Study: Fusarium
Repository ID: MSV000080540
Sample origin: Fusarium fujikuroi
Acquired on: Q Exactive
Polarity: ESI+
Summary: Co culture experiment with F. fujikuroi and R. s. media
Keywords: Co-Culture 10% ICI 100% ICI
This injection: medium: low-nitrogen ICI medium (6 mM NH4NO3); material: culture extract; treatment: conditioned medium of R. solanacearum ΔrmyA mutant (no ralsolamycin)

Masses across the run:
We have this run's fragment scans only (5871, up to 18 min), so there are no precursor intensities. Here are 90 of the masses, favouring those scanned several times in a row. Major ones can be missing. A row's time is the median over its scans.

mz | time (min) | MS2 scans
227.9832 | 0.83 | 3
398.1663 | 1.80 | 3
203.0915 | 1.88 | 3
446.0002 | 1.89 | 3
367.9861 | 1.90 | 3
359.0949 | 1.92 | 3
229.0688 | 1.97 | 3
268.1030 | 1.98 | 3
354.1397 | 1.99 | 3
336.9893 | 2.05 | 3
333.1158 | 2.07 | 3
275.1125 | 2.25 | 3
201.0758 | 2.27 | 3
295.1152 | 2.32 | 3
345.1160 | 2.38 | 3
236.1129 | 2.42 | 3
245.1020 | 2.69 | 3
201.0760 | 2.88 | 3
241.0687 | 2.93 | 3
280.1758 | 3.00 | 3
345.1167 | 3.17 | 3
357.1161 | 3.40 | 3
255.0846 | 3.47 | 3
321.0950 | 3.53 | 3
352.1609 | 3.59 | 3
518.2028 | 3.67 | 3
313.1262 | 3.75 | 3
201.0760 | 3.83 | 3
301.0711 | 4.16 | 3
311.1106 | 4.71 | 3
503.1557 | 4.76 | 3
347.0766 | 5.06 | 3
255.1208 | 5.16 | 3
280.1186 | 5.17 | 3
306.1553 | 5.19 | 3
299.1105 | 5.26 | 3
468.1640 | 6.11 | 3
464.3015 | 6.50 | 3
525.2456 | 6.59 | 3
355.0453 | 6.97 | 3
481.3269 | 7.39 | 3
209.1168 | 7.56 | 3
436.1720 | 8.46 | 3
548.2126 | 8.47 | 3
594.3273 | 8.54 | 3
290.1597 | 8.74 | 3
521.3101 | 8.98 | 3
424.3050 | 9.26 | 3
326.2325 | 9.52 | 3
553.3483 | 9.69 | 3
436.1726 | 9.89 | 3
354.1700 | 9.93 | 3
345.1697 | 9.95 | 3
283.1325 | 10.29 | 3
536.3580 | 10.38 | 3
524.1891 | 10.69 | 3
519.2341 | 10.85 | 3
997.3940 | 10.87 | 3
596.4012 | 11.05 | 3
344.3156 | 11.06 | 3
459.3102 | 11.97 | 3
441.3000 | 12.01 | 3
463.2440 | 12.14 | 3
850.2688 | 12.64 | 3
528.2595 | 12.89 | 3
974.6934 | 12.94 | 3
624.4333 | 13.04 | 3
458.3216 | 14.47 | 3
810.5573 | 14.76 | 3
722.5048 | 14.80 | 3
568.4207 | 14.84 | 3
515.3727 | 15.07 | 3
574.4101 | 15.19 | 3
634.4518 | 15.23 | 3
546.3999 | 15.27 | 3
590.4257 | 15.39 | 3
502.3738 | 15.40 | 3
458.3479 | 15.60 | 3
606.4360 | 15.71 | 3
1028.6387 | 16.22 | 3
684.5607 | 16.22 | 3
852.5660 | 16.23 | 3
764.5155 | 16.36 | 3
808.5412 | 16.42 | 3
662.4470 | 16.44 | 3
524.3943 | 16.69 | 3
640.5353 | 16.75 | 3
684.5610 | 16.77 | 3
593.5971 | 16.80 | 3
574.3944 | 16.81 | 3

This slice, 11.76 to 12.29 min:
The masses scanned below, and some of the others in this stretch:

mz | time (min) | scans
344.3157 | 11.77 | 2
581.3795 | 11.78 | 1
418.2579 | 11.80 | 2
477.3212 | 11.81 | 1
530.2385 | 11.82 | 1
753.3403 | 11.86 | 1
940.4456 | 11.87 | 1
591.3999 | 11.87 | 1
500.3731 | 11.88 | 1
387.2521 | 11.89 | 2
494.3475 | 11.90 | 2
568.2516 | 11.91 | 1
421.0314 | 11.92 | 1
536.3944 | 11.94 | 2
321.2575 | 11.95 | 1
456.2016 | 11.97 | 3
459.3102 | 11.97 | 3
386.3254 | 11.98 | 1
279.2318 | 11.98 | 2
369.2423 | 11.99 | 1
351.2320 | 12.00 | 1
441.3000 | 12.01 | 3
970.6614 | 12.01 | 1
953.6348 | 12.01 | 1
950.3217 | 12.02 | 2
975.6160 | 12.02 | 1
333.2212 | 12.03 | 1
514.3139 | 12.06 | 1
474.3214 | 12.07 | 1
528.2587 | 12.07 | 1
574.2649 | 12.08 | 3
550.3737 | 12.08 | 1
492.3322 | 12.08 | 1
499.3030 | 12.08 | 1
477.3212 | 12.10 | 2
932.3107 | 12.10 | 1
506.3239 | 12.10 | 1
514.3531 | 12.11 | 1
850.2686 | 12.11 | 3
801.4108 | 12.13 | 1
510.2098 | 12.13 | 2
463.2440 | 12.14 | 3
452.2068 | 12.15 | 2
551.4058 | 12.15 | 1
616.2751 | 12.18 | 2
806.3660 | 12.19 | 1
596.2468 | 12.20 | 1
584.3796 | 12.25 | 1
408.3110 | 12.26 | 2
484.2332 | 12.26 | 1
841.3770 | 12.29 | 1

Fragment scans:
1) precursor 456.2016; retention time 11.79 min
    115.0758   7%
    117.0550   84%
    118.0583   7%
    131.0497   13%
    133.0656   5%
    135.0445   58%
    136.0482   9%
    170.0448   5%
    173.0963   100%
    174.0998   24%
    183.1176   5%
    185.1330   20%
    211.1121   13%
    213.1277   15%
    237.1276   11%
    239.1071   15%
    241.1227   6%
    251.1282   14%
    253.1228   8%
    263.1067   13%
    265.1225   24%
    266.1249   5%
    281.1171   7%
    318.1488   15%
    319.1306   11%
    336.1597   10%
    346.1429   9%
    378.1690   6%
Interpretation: Tentative composition C25H30NO7+. Estimated probability 0.69.
Annotated peaks: 115.0758 = C6H11O2+ | 117.0550 = C5H9O3+ | 131.0497 = C9H7O+ | 133.0656 = C9H9O+ | 135.0445 = C8H7O2+ | 170.0448 = C7H8NO4+ | 173.0963 = C12H13O+ | 183.1176 = C14H15+ | 185.1330 = C14H17+ | 211.1121 = C15H15O+ | 213.1277 = C15H17O+ | 237.1276 = C17H17O+ | 239.1071 = C16H15O2+ | 241.1227 = C16H17O2+ | 251.1282 = C14H19O4+ | 253.1228 = C17H17O2+ | 263.1067 = C18H15O2+ (loss of C7H15NO5) | 265.1225 = C18H17O2+ (loss of C7H13NO5) | 281.1171 = C18H17O3+ (loss of C7H13NO4) | 318.1488 = C21H20NO2+ (loss of C4H10O5) | 336.1597 = C21H22NO3+ (loss of C4H8O4)

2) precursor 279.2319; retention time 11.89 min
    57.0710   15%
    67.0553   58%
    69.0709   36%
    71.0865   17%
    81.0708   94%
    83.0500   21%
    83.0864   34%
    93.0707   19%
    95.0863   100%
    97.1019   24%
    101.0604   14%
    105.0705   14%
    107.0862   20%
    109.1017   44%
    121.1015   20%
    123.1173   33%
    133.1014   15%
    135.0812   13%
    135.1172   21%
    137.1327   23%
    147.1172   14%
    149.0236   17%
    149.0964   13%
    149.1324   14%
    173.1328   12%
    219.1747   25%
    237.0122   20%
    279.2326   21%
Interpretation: The ion is C18H31O2+. Estimated probability 1.00. Class: Fatty Acyls.
Annotated peaks: 57.0710 = C4H9+ | 67.0553 = C5H7+ | 69.0709 = C5H9+ | 71.0865 = C5H11+ | 81.0708 = C6H9+ (loss of C12H22O2) | 83.0500 = C5H7O+ (loss of C13H24O) | 83.0864 = C6H11+ (loss of C12H20O2) | 93.0707 = C7H9+ (loss of C11H22O2) | 95.0863 = C7H11+ (loss of C11H20O2) | 97.1019 = C7H13+ (loss of C11H18O2) | 101.0604 = C5H9O2+ (loss of C13H22) | 105.0705 = C8H9+ (loss of C10H22O2) | 107.0862 = C8H11+ (loss of C10H20O2) | 109.1017 = C8H13+ (loss of C10H18O2) | 121.1015 = C9H13+ (loss of C9H18O2) | 123.1173 = C9H15+ (loss of C9H16O2) | 133.1014 = C10H13+ (loss of C8H18O2) | 135.0812 = C9H11O+ (loss of C9H20O) | 135.1172 = C10H15+ (loss of C8H16O2) | 137.1327 = C10H17+ (loss of C8H14O2) | 147.1172 = C11H15+ (loss of C7H16O2) | 149.0964 = C10H13O+ (loss of C8H18O) | 149.1324 = C11H17+ (loss of C7H14O2) | 219.1747 = C15H23O+ (loss of C3H8O) | 279.2326 = C18H31O2+ (precursor)

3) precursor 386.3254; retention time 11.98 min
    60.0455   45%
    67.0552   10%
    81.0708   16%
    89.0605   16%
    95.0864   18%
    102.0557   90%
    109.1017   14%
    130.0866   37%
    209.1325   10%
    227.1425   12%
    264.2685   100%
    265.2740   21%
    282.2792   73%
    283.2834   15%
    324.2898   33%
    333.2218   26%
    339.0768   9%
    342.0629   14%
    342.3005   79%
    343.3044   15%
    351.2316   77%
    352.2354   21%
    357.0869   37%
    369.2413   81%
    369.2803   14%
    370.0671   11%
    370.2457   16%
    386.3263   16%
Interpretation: The ion is C22H44NO4+. Estimated probability 0.95.
Annotated peaks: 60.0455 = C2H6NO+ | 67.0552 = C5H7+ | 81.0708 = C6H9+ | 95.0864 = C7H11+ | 102.0557 = C4H8NO2+ | 109.1017 = C8H13+ | 130.0866 = C6H12NO2+ | 264.2685 = C18H34N+ (loss of C4H10O4) | 282.2792 = C18H36NO+ (loss of C4H8O3) | 324.2898 = C20H38NO2+ (loss of C2H6O2) | 342.3005 = C20H40NO3+ (loss of C2H4O) | 386.3263 = C22H44NO4+ (precursor)

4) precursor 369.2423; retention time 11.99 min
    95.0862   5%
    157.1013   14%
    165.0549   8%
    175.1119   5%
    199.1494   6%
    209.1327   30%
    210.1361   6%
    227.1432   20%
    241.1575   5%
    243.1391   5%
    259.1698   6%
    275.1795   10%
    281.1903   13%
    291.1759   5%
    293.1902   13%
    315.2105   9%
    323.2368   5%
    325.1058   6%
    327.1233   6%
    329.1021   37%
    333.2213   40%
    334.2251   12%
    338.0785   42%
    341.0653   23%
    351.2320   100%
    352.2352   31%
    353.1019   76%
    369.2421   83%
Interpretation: The ion is C24H33O3+. Estimated probability 1.00.
Annotated peaks: 95.0862 = C7H11+ | 157.1013 = C12H13+ | 165.0549 = C9H9O3+ | 175.1119 = C12H15O+ (loss of C12H18O2) | 199.1494 = C15H19+ (loss of C9H14O3) | 209.1327 = C16H17+ (loss of C8H16O3) | 227.1432 = C16H19O+ (loss of C8H14O2) | 243.1391 = C16H19O2+ (loss of C8H14O) | 259.1698 = C17H23O2+ (loss of C7H10O) | 275.1795 = C21H23+ | 281.1903 = C20H25O+ (loss of C4H8O2) | 291.1759 = C21H23O+ | 293.1902 = C21H25O+ (loss of C3H8O2) | 315.2105 = C24H27+ (loss of 3 H2O) | 323.2368 = C23H31O+ (loss of CH2O2) | 333.2213 = C24H29O+ (loss of 2 H2O) | 351.2320 = C24H31O2+ (loss of H2O) | 369.2421 = C24H33O3+ (precursor)

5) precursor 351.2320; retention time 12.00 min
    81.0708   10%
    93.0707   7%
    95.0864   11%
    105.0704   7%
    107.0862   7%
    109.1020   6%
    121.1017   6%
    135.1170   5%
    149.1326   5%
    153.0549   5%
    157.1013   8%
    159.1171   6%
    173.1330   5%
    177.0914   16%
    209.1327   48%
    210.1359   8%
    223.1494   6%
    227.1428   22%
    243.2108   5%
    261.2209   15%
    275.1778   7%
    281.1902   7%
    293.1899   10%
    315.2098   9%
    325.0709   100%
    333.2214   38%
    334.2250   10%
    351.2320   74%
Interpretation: Tentative composition C24H31O2+.

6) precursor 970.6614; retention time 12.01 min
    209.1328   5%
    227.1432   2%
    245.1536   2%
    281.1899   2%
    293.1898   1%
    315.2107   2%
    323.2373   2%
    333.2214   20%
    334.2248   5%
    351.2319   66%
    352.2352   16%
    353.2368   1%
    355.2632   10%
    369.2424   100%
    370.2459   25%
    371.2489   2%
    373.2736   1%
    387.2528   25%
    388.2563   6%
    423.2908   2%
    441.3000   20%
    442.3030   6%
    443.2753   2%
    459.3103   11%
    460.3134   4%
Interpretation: The ion is C56H92NO12+. Another ion of the same compound would help confirm this. Estimated probability 0.92.
Annotated peaks: 209.1328 = C16H17+ | 333.2214 = C24H29O+ | 351.2319 = C24H31O2+ | 355.2632 = C24H35O2+ | 369.2424 = C24H33O3+ | 387.2528 = C24H35O4+ | 441.3000 = C28H41O4+ | 459.3103 = C28H43O5+

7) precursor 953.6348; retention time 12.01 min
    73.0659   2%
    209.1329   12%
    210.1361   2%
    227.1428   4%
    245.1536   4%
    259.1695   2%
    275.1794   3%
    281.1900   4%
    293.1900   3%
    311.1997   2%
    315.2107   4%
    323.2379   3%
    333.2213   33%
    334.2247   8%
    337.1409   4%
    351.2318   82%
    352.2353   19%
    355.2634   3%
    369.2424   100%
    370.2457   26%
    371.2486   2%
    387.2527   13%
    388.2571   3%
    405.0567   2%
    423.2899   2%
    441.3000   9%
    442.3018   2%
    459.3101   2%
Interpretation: The ion is C56H89O12+. Another ion of the same compound would help confirm this. Estimated probability 0.92.
Annotated peaks: 209.1329 = C16H17+ | 281.1900 = C20H25O+ | 315.2107 = C24H27+ | 333.2213 = C24H29O+ | 351.2318 = C24H31O2+ | 369.2424 = C24H33O3+ | 387.2527 = C24H35O4+ | 441.3000 = C28H41O4+

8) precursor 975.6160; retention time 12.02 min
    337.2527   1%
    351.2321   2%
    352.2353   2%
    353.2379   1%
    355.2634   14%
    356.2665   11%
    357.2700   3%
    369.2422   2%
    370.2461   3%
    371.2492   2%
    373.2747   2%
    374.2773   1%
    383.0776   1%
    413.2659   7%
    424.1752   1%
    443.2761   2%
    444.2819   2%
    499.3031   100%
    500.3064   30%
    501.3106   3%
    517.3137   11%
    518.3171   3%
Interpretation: The ion is C56H88NaO12+. Estimated probability 0.94. Class: Steroids and steroid derivatives.
Annotated peaks: 413.2659 = C24H38NaO4+

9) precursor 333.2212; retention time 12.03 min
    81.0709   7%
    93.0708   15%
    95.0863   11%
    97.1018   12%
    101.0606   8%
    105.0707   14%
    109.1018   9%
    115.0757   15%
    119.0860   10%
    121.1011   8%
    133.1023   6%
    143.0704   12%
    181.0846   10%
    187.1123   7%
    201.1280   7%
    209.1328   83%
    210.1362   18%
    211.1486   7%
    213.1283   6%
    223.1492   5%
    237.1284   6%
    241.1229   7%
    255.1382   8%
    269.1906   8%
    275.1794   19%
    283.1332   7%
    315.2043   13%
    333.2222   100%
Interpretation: Tentative composition C24H29O+. Possibly formed in the source. Estimated probability 0.72.
Annotated peaks: 81.0709 = C6H9+ | 93.0708 = C7H9+ | 95.0863 = C7H11+ | 97.1018 = C7H13+ | 105.0707 = C8H9+ | 109.1018 = C8H13+ | 119.0860 = C9H11+ | 121.1011 = C9H13+ | 133.1023 = C10H13+ | 187.1123 = C13H15O+ (loss of C11H14) | 201.1280 = C14H17O+ (loss of C10H12) | 209.1328 = C16H17+ (loss of C8H12O) | 211.1486 = C16H19+ (loss of C8H10O) | 213.1283 = C15H17O+ (loss of C9H12) | 223.1492 = C17H19+ (loss of C7H10O) | 237.1284 = C17H17O+ (loss of C7H12) | 269.1906 = C19H25O+ (loss of C5H4) | 275.1794 = C21H23+ (loss of C3H6O) | 333.2222 = C24H29O+ (precursor)

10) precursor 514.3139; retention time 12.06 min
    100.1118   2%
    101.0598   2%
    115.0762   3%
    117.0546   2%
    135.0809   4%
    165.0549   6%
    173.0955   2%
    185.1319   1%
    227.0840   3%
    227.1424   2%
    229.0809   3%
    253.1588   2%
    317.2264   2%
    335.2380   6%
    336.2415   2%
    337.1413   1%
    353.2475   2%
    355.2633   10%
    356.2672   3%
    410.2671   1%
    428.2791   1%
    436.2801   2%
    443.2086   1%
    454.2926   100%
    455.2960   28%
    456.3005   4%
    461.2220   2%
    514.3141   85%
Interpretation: C28H45NNaO6+; most likely C28H45NO6 as [M+Na]+. No structure assigned. Estimated probability 0.76. Class: Steroids and steroid derivatives.
Annotated peaks: 165.0549 = C9H9O3+ | 454.2926 = C26H41NNaO4+ (loss of C2H4O2) | 514.3141 = C28H45NNaO6+ (precursor)

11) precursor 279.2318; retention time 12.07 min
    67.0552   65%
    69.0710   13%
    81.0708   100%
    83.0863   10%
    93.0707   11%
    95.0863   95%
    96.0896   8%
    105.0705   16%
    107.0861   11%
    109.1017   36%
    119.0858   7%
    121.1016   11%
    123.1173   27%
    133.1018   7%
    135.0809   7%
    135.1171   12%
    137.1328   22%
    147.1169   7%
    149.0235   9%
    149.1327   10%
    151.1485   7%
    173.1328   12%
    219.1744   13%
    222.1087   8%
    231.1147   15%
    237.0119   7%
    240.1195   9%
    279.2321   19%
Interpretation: The ion is C18H31O2+. Estimated probability 1.00. Class: Fatty Acyls.
Annotated peaks: 67.0552 = C5H7+ | 69.0710 = C5H9+ | 81.0708 = C6H9+ (loss of C12H22O2) | 83.0863 = C6H11+ (loss of C12H20O2) | 93.0707 = C7H9+ (loss of C11H22O2) | 95.0863 = C7H11+ (loss of C11H20O2) | 105.0705 = C8H9+ (loss of C10H22O2) | 107.0861 = C8H11+ (loss of C10H20O2) | 109.1017 = C8H13+ (loss of C10H18O2) | 119.0858 = C9H11+ (loss of C9H20O2) | 121.1016 = C9H13+ (loss of C9H18O2) | 123.1173 = C9H15+ (loss of C9H16O2) | 133.1018 = C10H13+ (loss of C8H18O2) | 135.0809 = C9H11O+ (loss of C9H20O) | 135.1171 = C10H15+ (loss of C8H16O2) | 137.1328 = C10H17+ (loss of C8H14O2) | 147.1169 = C11H15+ (loss of C7H16O2) | 149.1327 = C11H17+ (loss of C7H14O2) | 151.1485 = C11H19+ (loss of C7H12O2) | 219.1744 = C15H23O+ (loss of C3H8O) | 279.2321 = C18H31O2+ (precursor)

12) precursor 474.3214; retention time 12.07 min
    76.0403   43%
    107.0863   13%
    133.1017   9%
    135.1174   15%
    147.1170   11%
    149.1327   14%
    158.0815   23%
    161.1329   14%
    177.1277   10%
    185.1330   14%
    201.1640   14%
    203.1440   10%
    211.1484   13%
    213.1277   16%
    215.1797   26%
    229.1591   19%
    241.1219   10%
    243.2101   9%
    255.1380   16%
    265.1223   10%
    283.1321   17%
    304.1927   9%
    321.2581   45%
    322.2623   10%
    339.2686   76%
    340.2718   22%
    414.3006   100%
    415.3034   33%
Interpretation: The ion is C28H44NO5+. Estimated probability 0.90. Class: Steroids and steroid derivatives.
Annotated peaks: 76.0403 = C2H6NO2+ | 107.0863 = C8H11+ | 133.1017 = C10H13+ | 135.1174 = C10H15+ | 147.1170 = C11H15+ | 149.1327 = C11H17+ | 158.0815 = C7H12NO3+ | 161.1329 = C12H17+ | 177.1277 = C12H17O+ | 185.1330 = C14H17+ | 201.1640 = C15H21+ | 203.1440 = C14H19O+ | 211.1484 = C16H19+ | 213.1277 = C15H17O+ | 215.1797 = C16H23+ | 229.1591 = C16H21O+ | 255.1380 = C17H19O2+ | 304.1927 = C18H26NO3+ (loss of C10H18O2) | 321.2581 = C24H33+ (loss of C4H11NO5) | 339.2686 = C24H35O+ (loss of C4H9NO4) | 414.3006 = C26H40NO3+ (loss of C2H4O2)

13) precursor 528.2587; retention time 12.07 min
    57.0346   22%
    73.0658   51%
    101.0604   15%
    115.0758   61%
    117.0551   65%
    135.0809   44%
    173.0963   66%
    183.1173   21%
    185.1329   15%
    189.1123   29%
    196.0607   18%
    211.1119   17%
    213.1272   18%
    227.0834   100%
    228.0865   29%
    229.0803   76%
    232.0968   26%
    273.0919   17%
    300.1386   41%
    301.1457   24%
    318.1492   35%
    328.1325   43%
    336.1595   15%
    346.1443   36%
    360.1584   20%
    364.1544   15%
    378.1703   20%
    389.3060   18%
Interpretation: Low-mass fragments fit 135.0809 C9H11O+, 117.0551 C5H9O3+, 115.0758 C6H11O2+, 101.0604 C5H9O2+, 73.0658 C4H9O+.

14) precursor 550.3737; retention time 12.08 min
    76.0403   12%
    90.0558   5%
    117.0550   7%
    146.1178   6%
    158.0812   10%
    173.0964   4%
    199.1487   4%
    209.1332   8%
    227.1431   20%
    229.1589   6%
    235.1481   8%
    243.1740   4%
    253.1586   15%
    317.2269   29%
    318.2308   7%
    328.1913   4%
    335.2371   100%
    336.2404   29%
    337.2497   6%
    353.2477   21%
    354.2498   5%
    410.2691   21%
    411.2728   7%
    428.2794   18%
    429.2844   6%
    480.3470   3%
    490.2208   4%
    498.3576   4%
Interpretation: C31H52NO7+; most likely C31H51NO7 as [M+H]+. No structure assigned. Much of the strong signal is not assigned to this ion.

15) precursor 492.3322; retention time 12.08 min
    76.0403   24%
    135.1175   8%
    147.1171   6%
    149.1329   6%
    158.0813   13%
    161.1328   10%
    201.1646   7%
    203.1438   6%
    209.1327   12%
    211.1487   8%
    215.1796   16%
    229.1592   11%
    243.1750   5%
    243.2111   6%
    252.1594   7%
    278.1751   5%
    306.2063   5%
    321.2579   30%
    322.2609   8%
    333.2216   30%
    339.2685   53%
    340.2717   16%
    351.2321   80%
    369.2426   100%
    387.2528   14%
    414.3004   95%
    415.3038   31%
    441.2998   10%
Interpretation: Appears at about the same time as scan 10, and together they fit one molecule, C28H45NO6, as [M+Na]+ there and [M+H]+ here. So this ion is probably C28H46NO6+.

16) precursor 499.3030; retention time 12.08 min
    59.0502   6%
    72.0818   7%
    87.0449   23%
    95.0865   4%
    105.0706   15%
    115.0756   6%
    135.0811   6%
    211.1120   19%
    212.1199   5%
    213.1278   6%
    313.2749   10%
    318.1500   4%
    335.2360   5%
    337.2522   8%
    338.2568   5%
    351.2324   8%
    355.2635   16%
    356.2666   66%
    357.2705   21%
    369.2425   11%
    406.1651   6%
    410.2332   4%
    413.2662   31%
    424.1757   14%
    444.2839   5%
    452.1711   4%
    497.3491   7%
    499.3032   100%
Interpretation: C28H44NaO6+; most likely C28H44O6 as [M+Na]+. No structure assigned. Estimated probability 0.83.
Annotated peaks: 59.0502 = C3H7O+ | 87.0449 = C4H7O2+ | 95.0865 = C7H11+ | 105.0706 = C8H9+ | 115.0756 = C6H11O2+ | 135.0811 = C9H11O+ | 211.1120 = C15H15O+ | 213.1278 = C15H17O+ | 313.2749 = C19H37O3+ (loss of C9H7NaO3) | 335.2360 = C22H32NaO+ (loss of C6H12O5) | 337.2522 = C22H34NaO+ (loss of C6H10O5) | 351.2324 = C22H32NaO2+ (loss of C6H12O4) | 413.2662 = C24H38NaO4+ (loss of C4H6O2) | 499.3032 = C28H44NaO6+ (precursor)

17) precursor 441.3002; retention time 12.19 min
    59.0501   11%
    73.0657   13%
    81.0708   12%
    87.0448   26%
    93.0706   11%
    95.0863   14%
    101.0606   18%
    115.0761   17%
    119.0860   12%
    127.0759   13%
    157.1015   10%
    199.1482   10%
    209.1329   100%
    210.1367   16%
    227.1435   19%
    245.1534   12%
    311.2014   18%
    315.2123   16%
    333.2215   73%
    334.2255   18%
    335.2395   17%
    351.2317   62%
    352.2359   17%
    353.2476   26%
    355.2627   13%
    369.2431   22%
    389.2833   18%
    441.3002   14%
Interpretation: Tentative composition C28H41O4+. Estimated probability 0.52.
Annotated peaks: 59.0501 = C3H7O+ | 73.0657 = C4H9O+ | 81.0708 = C6H9+ | 87.0448 = C4H7O2+ | 93.0706 = C7H9+ | 95.0863 = C7H11+ | 101.0606 = C5H9O2+ | 115.0761 = C6H11O2+ | 119.0860 = C9H11+ | 127.0759 = C7H11O2+ | 157.1015 = C12H13+ | 199.1482 = C15H19+ | 209.1329 = C16H17+ | 227.1435 = C16H19O+ | 245.1534 = C16H21O2+ (loss of C12H20O2) | 311.2014 = C21H27O2+ (loss of C7H14O2) | 335.2395 = C24H31O+ (loss of C4H10O3) | 351.2317 = C24H31O2+ (loss of C4H10O2) | 353.2476 = C24H33O2+ (loss of C4H8O2) | 369.2431 = C24H33O3+ (loss of C4H8O) | 441.3002 = C28H41O4+ (precursor)

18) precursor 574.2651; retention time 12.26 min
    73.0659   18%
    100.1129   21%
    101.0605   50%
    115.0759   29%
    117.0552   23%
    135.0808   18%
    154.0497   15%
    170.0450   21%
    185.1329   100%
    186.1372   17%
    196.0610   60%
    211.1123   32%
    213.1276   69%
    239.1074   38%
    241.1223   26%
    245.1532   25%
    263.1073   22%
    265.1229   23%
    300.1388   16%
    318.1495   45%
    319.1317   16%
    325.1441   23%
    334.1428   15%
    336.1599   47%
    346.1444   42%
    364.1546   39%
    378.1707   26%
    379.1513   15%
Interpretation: C30H40NO10+; most likely C30H39NO10 as [M+H]+. No structure assigned. Estimated probability 0.80.
Annotated peaks: 73.0659 = C4H9O+ | 100.1129 = C6H14N+ | 101.0605 = C5H9O2+ | 115.0759 = C6H11O2+ | 117.0552 = C5H9O3+ | 135.0808 = C9H11O+ | 154.0497 = C7H8NO3+ | 170.0450 = C7H8NO4+ | 185.1329 = C14H17+ | 196.0610 = C9H10NO4+ | 211.1123 = C15H15O+ | 213.1276 = C15H17O+ | 239.1074 = C16H15O2+ | 241.1223 = C16H17O2+ | 263.1073 = C18H15O2+ | 265.1229 = C18H17O2+ | 300.1388 = C21H18NO+ | 318.1495 = C21H20NO2+ | 325.1441 = C20H21O4+ | 334.1428 = C18H22O6+• | 336.1599 = C21H22NO3+ | 364.1546 = C22H22NO4+ | 378.1707 = C23H24NO4+ (loss of C7H16O6)

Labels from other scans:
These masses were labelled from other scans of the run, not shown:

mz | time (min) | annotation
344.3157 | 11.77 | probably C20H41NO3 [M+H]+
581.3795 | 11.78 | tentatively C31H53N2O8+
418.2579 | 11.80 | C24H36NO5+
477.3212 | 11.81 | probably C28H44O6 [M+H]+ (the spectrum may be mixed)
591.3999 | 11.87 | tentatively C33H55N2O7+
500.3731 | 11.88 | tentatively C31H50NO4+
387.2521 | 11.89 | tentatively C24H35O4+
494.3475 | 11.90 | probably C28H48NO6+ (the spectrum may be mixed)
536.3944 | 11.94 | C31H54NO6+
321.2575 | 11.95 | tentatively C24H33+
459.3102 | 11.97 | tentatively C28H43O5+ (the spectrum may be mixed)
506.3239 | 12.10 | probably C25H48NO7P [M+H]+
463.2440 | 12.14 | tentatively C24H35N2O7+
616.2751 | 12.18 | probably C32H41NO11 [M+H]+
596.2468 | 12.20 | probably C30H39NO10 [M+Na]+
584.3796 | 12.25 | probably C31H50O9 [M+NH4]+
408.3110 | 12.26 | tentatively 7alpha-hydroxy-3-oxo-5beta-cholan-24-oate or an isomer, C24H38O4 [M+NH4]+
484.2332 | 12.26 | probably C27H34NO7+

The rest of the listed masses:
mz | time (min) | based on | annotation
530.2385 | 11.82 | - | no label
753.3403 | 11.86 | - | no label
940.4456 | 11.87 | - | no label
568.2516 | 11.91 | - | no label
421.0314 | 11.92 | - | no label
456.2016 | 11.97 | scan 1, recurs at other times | tentatively C25H30NO7+ (perhaps background, or a peak's tail)
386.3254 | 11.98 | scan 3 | C22H44NO4+
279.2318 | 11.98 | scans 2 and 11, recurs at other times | C18H31O2+ (perhaps background, or a peak's tail)
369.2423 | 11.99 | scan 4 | C24H33O3+
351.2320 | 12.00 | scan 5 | tentatively C24H31O2+
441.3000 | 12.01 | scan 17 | tentatively C28H41O4+
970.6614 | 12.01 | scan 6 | probably C56H92NO12+
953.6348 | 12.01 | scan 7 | probably C56H89O12+
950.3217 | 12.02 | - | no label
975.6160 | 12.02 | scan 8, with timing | probably [2M+Na]+ of the molecule that gives 499.3030 (C28H44O6)
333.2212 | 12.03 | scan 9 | tentatively C24H29O+
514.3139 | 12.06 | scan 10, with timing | probably [M+Na]+ of the molecule that gives 492.3322 (C28H45NO6)
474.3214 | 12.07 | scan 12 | C28H44NO5+
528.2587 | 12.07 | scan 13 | no label
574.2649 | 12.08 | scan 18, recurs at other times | probably C30H39NO10 [M+H]+ (perhaps background, or a peak's tail)
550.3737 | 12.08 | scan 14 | probably C31H51NO7 [M+H]+ (the spectrum may be mixed)
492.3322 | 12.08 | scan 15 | probably C28H45NO6 [M+H]+
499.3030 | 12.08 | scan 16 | probably C28H44O6 [M+Na]+
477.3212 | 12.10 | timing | probably [M+H]+ of the molecule that gives 499.3030 (C28H44O6)
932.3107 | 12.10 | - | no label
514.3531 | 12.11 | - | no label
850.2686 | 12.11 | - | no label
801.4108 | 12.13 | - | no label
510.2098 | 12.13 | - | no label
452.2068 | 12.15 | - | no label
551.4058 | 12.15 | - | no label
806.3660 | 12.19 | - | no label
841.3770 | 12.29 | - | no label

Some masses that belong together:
- At 12.08 min, 2 masses probably come from one molecule, C28H45NO6: 492.3322 [M+H]+ and 514.3139 [M+Na]+.
- At 12.08 min, 3 masses probably come from one molecule, C28H44O6: 499.3030 [M+Na]+, 477.3212 [M+H]+ and 975.6160 [2M+Na]+.